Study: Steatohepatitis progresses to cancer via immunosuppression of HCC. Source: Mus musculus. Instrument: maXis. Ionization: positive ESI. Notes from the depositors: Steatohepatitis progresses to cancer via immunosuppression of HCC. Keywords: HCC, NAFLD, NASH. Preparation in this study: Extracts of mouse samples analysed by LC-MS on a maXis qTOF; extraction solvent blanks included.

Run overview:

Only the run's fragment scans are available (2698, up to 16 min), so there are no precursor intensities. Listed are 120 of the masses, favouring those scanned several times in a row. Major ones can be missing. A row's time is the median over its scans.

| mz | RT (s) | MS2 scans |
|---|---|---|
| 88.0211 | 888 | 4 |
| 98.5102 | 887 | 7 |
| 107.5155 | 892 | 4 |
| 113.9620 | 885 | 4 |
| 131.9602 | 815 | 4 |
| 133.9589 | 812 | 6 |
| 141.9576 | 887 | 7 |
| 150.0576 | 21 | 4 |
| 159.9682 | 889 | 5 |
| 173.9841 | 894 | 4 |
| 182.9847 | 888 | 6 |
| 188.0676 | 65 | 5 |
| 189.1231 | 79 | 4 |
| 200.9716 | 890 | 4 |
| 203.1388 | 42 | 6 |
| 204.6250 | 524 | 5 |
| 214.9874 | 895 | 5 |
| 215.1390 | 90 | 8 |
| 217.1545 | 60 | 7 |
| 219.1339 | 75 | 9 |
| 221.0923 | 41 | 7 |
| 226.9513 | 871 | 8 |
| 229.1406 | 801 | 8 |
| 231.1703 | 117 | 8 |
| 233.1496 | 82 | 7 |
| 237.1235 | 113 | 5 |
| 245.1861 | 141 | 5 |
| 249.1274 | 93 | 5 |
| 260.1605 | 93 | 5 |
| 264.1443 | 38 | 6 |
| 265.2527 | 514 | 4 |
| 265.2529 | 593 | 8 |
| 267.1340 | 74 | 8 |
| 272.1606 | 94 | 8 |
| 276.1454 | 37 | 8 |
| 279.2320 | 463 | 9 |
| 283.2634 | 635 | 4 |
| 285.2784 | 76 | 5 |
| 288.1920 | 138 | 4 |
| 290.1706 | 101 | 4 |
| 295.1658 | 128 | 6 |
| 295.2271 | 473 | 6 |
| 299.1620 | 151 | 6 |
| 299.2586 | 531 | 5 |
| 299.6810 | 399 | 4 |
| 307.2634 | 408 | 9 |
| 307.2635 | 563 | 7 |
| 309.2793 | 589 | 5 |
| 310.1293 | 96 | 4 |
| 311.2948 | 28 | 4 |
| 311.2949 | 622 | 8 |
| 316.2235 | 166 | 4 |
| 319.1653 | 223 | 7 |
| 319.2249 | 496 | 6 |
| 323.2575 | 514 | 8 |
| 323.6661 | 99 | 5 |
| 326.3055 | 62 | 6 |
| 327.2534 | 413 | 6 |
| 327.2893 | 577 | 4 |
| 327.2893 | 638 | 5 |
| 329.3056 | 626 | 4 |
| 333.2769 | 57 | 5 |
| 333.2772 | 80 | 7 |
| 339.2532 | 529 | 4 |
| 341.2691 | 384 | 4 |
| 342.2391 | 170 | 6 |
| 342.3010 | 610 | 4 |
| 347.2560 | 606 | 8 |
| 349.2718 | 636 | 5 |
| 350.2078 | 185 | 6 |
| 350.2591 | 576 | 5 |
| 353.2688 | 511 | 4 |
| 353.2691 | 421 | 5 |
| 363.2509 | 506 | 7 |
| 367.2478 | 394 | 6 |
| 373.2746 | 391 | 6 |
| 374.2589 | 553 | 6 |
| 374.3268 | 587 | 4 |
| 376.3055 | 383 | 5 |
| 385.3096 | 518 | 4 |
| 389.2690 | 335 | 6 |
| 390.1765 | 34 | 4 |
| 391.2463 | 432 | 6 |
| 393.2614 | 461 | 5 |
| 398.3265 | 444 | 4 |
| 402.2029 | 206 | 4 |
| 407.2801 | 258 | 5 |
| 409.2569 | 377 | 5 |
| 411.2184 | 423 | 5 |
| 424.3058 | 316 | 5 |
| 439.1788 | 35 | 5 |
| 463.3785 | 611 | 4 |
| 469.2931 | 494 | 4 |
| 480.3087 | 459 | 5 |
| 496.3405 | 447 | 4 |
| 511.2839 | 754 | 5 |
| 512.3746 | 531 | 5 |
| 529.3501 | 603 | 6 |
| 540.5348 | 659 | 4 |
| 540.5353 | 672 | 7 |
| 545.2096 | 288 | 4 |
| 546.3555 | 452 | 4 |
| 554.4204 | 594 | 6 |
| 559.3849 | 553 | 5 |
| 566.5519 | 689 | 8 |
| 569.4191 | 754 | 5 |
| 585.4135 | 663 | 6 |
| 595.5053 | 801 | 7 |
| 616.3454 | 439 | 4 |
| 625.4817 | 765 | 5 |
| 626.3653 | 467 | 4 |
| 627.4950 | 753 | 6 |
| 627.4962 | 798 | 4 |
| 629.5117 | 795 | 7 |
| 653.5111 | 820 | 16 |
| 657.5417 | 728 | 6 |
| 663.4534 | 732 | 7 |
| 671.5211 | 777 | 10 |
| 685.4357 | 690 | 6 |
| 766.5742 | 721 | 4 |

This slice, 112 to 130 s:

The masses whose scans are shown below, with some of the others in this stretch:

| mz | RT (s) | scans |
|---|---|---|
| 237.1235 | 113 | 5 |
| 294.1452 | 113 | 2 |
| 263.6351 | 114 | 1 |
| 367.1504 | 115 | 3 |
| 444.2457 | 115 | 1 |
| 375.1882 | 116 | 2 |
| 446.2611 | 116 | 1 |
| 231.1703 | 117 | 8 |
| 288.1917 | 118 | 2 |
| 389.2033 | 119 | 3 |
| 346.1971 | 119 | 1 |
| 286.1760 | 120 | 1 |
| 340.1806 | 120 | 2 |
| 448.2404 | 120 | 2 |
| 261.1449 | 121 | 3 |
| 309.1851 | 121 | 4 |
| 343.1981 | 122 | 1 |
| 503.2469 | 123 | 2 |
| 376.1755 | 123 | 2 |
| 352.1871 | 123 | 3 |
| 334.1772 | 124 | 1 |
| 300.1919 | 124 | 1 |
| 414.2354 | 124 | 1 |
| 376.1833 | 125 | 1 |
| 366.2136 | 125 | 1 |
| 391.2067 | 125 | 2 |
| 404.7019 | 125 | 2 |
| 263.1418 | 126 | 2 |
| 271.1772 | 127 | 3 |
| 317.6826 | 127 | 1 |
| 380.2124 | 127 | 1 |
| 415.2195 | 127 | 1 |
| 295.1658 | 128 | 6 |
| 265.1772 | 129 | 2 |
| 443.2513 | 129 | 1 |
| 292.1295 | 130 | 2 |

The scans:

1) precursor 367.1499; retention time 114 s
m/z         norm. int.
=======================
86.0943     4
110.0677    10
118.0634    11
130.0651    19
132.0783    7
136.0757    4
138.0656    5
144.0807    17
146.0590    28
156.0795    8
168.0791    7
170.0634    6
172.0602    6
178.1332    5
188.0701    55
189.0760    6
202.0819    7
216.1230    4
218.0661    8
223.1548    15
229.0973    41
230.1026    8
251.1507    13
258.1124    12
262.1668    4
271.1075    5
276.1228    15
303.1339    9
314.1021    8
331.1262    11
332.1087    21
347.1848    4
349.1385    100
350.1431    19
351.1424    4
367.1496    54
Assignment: [M+H]+ of C17H22N2O7; probably 1-beta-D-Glucopyranosyl-L-tryptophan, NC(Cc1cn(C2OC(CO)C(O)C(O)C2O)c2ccccc12)C(=O)O or a near isomer. Confidence 0.82.
Peaks:
m/z 367.1496 C17H23N2O7+ precursor
m/z 349.1385 C17H21N2O6+
m/z 331.1262 C17H19N2O5+
m/z 314.1021 C17H16NO5+
m/z 303.1339 C16H19N2O4+
m/z 276.1228 C15H18NO4+
m/z 271.1075 C15H15N2O3+
m/z 258.1124 C15H16NO3+
m/z 251.1507 C14H21NO3+•
m/z 229.0973 C13H13N2O2+
m/z 223.1548 C13H21NO2+•
m/z 218.0661 C8H12NO6+
m/z 216.1230 C10H18NO4+
m/z 188.0701 C11H10NO2+
m/z 172.0602 C7H10NO4+
m/z 156.0795 C11H10N+
m/z 146.0590 C9H8NO+
m/z 144.0807 C10H10N+
m/z 130.0651 C9H8N+

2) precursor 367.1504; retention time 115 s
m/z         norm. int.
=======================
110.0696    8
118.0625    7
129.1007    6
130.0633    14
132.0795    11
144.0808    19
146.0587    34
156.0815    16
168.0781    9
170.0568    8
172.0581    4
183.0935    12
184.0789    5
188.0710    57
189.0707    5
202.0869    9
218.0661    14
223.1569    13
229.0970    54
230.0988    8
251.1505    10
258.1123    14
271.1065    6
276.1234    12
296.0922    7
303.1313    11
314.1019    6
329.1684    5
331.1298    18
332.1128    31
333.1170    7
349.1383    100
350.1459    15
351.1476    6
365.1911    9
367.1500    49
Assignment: [M+H]+ of C17H22N2O7; probably 1-beta-D-Glucopyranosyl-L-tryptophan, NC(Cc1cn(C2OC(CO)C(O)C(O)C2O)c2ccccc12)C(=O)O or a near isomer. Confidence 0.83.
Peaks:
m/z 367.1500 C17H23N2O7+ precursor
m/z 350.1459 C17H22N2O6+•
m/z 349.1383 C17H21N2O6+
m/z 332.1128 C17H18NO6+
m/z 314.1019 C17H16NO5+
m/z 303.1313 C13H21NO7+•
m/z 271.1065 C15H15N2O3+
m/z 258.1123 C15H16NO3+
m/z 229.0970 C13H13N2O2+
m/z 223.1569 C13H21NO2+•
m/z 218.0661 C8H12NO6+
m/z 146.0587 C9H8NO+
m/z 144.0808 C10H10N+
m/z 132.0795 C9H10N+

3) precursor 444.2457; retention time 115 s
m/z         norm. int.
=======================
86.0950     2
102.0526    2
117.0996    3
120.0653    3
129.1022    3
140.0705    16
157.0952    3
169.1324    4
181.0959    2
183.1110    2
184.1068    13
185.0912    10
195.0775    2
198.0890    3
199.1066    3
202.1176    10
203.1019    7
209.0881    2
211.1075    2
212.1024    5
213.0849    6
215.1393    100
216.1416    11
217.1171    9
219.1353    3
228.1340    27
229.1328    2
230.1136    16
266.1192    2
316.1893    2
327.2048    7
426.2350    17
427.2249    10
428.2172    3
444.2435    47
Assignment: Ion formula probably C19H34N5O7+. Confidence 0.82.
Peaks:
m/z 444.2435 C19H34N5O7+ precursor
m/z 426.2350 C19H32N5O6+
m/z 230.1136 C9H16N3O4+
m/z 228.1340 C10H18N3O3+
m/z 217.1171 C9H17N2O4+
m/z 215.1393 C10H19N2O3+
m/z 212.1024 C9H14N3O3+
m/z 203.1019 C8H15N2O4+
m/z 202.1176 C8H16N3O3+
m/z 185.0912 C8H13N2O3+
m/z 184.1068 C8H14N3O2+
m/z 169.1324 C9H17N2O+
m/z 140.0705 C7H10NO2+

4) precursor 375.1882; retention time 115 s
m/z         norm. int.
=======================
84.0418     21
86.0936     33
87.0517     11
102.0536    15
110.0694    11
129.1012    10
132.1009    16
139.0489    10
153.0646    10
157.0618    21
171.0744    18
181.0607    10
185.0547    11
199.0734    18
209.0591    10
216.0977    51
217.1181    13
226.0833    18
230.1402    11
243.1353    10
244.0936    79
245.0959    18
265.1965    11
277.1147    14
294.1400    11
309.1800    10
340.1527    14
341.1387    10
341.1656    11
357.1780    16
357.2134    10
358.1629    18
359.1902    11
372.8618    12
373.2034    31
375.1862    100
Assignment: Likely formula C15H26N4O7 ([M+H]+, ion C15H27N4O7+). This scan alone may not settle the call. Confidence 0.85.
Peaks:
m/z 375.1862 C15H27N4O7+ precursor
m/z 243.1353 C14H17N3O+•
m/z 230.1402 C14H18N2O+•
m/z 217.1181 C9H17N2O4+
m/z 216.0977 C8H14N3O4+
m/z 199.0734 C11H9N3O+•
m/z 185.0547 C7H9N2O4+
m/z 181.0607 C8H9N2O3+
m/z 153.0646 C7H9N2O2+
m/z 139.0489 C6H7N2O2+
m/z 132.1009 C6H14NO2+
m/z 129.1012 C6H13N2O+

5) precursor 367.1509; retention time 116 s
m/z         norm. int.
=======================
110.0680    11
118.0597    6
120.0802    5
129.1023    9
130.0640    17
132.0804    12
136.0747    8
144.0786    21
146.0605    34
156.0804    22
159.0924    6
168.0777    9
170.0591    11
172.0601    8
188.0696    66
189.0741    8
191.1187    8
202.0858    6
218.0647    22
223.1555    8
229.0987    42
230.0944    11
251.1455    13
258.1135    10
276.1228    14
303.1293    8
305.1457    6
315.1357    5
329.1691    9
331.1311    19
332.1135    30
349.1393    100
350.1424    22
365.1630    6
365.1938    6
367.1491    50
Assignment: Likely formula C17H22N2O7 ([M+H]+, ion C17H23N2O7+). This scan alone may not settle the call. Confidence 0.75.
Possible structures for C17H22N2O7 [M+H]+ (probability):
1-beta-D-Glucopyranosyl-L-tryptophan, NC(Cc1cn(C2OC(CO)C(O)C(O)C2O)c2ccccc12)C(=O)O (0.30)
none of these (0.70)
Peaks:
m/z 367.1491 C17H23N2O7+ precursor
m/z 349.1393 C17H21N2O6+
m/z 276.1228 C15H18NO4+
m/z 218.0647 C8H12NO6+
m/z 202.0858 C12H12NO2+
m/z 188.0696 C11H10NO2+
m/z 172.0601 C7H10NO4+
m/z 170.0591 C11H8NO+
m/z 156.0804 C11H10N+
m/z 146.0605 C9H8NO+
m/z 136.0747 C8H10NO+
m/z 132.0804 C9H10N+
m/z 130.0640 C9H8N+
m/z 129.1023 C6H13N2O+
m/z 120.0802 C8H10N+

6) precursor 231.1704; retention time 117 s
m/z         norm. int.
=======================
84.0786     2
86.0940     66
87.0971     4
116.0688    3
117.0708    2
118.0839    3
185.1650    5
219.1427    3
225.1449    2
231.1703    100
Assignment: The ion is C11H23N2O3+. This scan alone may not settle the call.

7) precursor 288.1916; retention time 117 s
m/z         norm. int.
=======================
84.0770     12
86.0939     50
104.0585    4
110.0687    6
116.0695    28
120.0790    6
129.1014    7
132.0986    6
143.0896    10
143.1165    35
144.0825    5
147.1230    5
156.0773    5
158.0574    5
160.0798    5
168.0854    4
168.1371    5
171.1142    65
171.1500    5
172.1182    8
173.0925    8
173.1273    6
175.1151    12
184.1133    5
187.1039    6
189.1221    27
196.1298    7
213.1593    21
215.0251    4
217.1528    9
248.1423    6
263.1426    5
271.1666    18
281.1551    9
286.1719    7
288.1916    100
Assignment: Likely formula C13H25N3O4 ([M+H]+, ion C13H26N3O4+).

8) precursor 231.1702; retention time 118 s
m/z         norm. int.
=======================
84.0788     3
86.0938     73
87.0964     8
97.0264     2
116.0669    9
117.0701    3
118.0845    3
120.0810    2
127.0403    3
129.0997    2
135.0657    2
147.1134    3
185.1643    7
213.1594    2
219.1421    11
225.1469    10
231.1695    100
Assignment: The ion is C11H23N2O3+. This scan alone may not settle the call.

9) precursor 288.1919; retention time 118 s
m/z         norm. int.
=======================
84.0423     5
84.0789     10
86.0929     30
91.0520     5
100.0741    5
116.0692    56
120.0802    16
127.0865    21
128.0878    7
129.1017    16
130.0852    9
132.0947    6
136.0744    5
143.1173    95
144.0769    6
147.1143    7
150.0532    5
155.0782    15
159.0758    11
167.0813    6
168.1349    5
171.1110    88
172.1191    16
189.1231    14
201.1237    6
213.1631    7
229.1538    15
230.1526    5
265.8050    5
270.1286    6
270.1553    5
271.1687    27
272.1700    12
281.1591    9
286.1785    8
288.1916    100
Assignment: Ion formula probably C13H26N3O4+. This scan alone may not settle the call.

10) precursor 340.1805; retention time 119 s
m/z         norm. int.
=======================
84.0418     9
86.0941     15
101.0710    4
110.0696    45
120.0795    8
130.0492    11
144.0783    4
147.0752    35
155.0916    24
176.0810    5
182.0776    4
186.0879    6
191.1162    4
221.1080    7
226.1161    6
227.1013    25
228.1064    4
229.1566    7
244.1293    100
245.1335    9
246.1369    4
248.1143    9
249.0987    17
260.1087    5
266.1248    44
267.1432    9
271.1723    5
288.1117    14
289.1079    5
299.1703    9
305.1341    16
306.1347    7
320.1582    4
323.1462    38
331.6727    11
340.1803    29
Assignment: Small ions: 155.0916 C6H11N4O+, 147.0752 C5H11N2O3+, 130.0492 C5H8NO3+. No confident formula. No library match.

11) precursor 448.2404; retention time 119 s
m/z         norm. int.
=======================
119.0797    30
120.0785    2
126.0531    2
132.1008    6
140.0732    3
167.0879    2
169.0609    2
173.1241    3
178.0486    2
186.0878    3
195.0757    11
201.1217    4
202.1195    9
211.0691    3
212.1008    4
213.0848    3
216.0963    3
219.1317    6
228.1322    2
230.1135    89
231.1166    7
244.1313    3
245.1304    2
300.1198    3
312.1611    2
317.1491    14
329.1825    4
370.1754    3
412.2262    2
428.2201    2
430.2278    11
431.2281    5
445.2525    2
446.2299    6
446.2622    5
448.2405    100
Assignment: Likely formula C18H33N5O8 ([M+H]+, ion C18H34N5O8+). Confidence 0.93.
Peaks:
m/z 448.2405 C18H34N5O8+ precursor
m/z 430.2278 C18H32N5O7+
m/z 317.1491 C17H21N2O4+
m/z 230.1135 C9H16N3O4+
m/z 195.0757 C9H11N2O3+
m/z 132.1008 C6H14NO2+

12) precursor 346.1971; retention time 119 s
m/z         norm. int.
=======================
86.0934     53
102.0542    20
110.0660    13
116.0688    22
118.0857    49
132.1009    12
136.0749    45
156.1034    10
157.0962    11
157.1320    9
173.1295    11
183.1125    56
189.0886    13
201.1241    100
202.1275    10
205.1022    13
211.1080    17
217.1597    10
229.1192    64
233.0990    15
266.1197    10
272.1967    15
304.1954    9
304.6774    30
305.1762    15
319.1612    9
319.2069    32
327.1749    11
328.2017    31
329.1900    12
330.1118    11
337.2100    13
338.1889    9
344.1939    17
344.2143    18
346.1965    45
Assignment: Ion formula probably C15H28N3O6+.

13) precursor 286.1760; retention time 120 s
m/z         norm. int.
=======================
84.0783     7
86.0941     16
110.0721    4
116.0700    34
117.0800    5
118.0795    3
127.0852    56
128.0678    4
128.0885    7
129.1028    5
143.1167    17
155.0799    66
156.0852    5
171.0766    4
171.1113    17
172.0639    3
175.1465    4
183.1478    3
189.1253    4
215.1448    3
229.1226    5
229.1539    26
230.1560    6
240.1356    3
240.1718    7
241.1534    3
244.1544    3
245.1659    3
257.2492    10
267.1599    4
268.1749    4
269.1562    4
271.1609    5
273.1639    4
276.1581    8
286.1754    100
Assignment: Likely formula C13H23N3O4 ([M+H]+, ion C13H24N3O4+). This scan alone may not settle the call. Confidence 0.92.
Peaks:
m/z 286.1754 C13H24N3O4+ precursor
m/z 244.1544 C12H22NO4+
m/z 241.1534 C12H21N2O3+
m/z 229.1539 C11H21N2O3+
m/z 183.1478 C10H19N2O+
m/z 171.1113 C8H15N2O2+
m/z 171.0766 C7H11N2O3+
m/z 143.1167 C7H15N2O+
m/z 129.1028 C6H13N2O+
m/z 127.0852 C6H11N2O+
m/z 116.0700 C5H10NO2+

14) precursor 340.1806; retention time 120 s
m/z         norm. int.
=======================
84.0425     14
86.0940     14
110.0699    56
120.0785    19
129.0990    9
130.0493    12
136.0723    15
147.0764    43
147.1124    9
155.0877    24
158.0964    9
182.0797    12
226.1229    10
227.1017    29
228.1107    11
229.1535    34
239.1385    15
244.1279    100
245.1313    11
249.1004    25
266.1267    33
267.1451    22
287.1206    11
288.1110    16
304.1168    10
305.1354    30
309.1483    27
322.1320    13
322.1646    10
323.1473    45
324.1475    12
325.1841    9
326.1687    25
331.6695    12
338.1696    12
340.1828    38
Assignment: Small ions: 158.0964 C11H12N+, 147.1124 C6H15N2O2+, 130.0493 C5H8NO3+. No confident formula. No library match.

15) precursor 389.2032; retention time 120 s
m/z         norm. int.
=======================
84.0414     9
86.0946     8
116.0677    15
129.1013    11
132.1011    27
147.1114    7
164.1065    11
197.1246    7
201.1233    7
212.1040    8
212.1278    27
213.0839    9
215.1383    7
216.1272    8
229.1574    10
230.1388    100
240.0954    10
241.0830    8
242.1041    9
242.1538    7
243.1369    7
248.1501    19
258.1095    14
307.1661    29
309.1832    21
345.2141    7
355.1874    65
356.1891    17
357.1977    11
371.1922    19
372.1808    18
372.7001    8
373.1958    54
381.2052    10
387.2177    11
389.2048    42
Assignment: The ion is C16H29N4O7+. This scan alone may not settle the call.

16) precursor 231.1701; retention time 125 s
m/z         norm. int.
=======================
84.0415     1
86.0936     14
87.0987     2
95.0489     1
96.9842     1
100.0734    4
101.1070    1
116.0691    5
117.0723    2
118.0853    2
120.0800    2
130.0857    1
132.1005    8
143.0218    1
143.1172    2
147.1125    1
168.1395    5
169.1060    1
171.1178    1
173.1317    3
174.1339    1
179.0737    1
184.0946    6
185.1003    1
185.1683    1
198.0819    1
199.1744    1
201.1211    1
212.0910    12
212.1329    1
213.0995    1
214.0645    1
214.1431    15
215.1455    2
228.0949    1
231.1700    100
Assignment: The ion is C11H23N2O3+. This scan alone may not settle the call.

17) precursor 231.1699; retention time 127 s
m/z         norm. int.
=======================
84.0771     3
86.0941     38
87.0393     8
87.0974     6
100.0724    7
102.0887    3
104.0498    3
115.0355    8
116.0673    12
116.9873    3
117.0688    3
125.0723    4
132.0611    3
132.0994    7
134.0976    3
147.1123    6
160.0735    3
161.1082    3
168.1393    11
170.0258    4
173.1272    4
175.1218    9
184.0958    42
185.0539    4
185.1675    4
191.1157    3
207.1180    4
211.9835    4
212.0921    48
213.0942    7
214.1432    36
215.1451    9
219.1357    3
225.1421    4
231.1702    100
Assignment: The ion is C11H23N2O3+. This scan alone may not settle the call.

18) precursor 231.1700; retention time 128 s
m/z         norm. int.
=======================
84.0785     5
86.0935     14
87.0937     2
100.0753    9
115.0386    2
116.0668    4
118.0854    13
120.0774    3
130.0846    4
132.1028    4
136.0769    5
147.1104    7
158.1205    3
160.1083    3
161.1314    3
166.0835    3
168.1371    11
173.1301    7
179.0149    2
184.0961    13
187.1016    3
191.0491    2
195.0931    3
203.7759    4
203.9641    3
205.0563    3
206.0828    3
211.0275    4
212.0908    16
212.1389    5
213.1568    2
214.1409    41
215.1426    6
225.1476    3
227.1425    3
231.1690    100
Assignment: The ion is C11H23N2O3+. This scan alone may not settle the call.

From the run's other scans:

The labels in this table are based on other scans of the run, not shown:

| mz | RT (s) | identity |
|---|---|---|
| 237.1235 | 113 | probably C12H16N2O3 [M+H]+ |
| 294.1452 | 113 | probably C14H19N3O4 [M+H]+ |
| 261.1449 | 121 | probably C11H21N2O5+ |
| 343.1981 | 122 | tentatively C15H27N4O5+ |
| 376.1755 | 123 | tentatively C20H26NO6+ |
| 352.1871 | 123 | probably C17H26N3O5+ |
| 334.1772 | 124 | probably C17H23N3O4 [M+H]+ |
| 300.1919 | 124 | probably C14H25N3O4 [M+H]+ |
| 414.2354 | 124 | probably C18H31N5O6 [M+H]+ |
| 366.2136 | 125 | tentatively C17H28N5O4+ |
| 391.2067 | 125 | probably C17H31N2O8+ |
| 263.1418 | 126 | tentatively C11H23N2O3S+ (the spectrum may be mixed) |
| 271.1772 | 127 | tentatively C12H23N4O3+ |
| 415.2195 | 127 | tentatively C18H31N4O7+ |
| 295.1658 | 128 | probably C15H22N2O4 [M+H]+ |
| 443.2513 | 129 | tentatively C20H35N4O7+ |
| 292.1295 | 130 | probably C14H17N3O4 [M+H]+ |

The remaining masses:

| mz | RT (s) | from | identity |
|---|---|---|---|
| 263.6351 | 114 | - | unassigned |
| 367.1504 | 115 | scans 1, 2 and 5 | likely 1-beta-D-Glucopyranosyl-L-tryptophan or an isomer, C17H22N2O7 [M+H]+ |
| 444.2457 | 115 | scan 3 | tentatively C19H34N5O7+ |
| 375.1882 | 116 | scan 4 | probably C15H26N4O7 [M+H]+ |
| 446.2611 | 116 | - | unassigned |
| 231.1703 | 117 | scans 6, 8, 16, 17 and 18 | probably C11H23N2O3+ |
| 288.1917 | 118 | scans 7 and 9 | probably C13H25N3O4 [M+H]+ |
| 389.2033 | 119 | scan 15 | probably C16H29N4O7+ |
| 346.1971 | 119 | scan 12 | tentatively C15H28N3O6+ |
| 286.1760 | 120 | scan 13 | probably C13H23N3O4 [M+H]+ |
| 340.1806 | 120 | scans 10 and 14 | unassigned |
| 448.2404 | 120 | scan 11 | probably C18H33N5O8 [M+H]+ |
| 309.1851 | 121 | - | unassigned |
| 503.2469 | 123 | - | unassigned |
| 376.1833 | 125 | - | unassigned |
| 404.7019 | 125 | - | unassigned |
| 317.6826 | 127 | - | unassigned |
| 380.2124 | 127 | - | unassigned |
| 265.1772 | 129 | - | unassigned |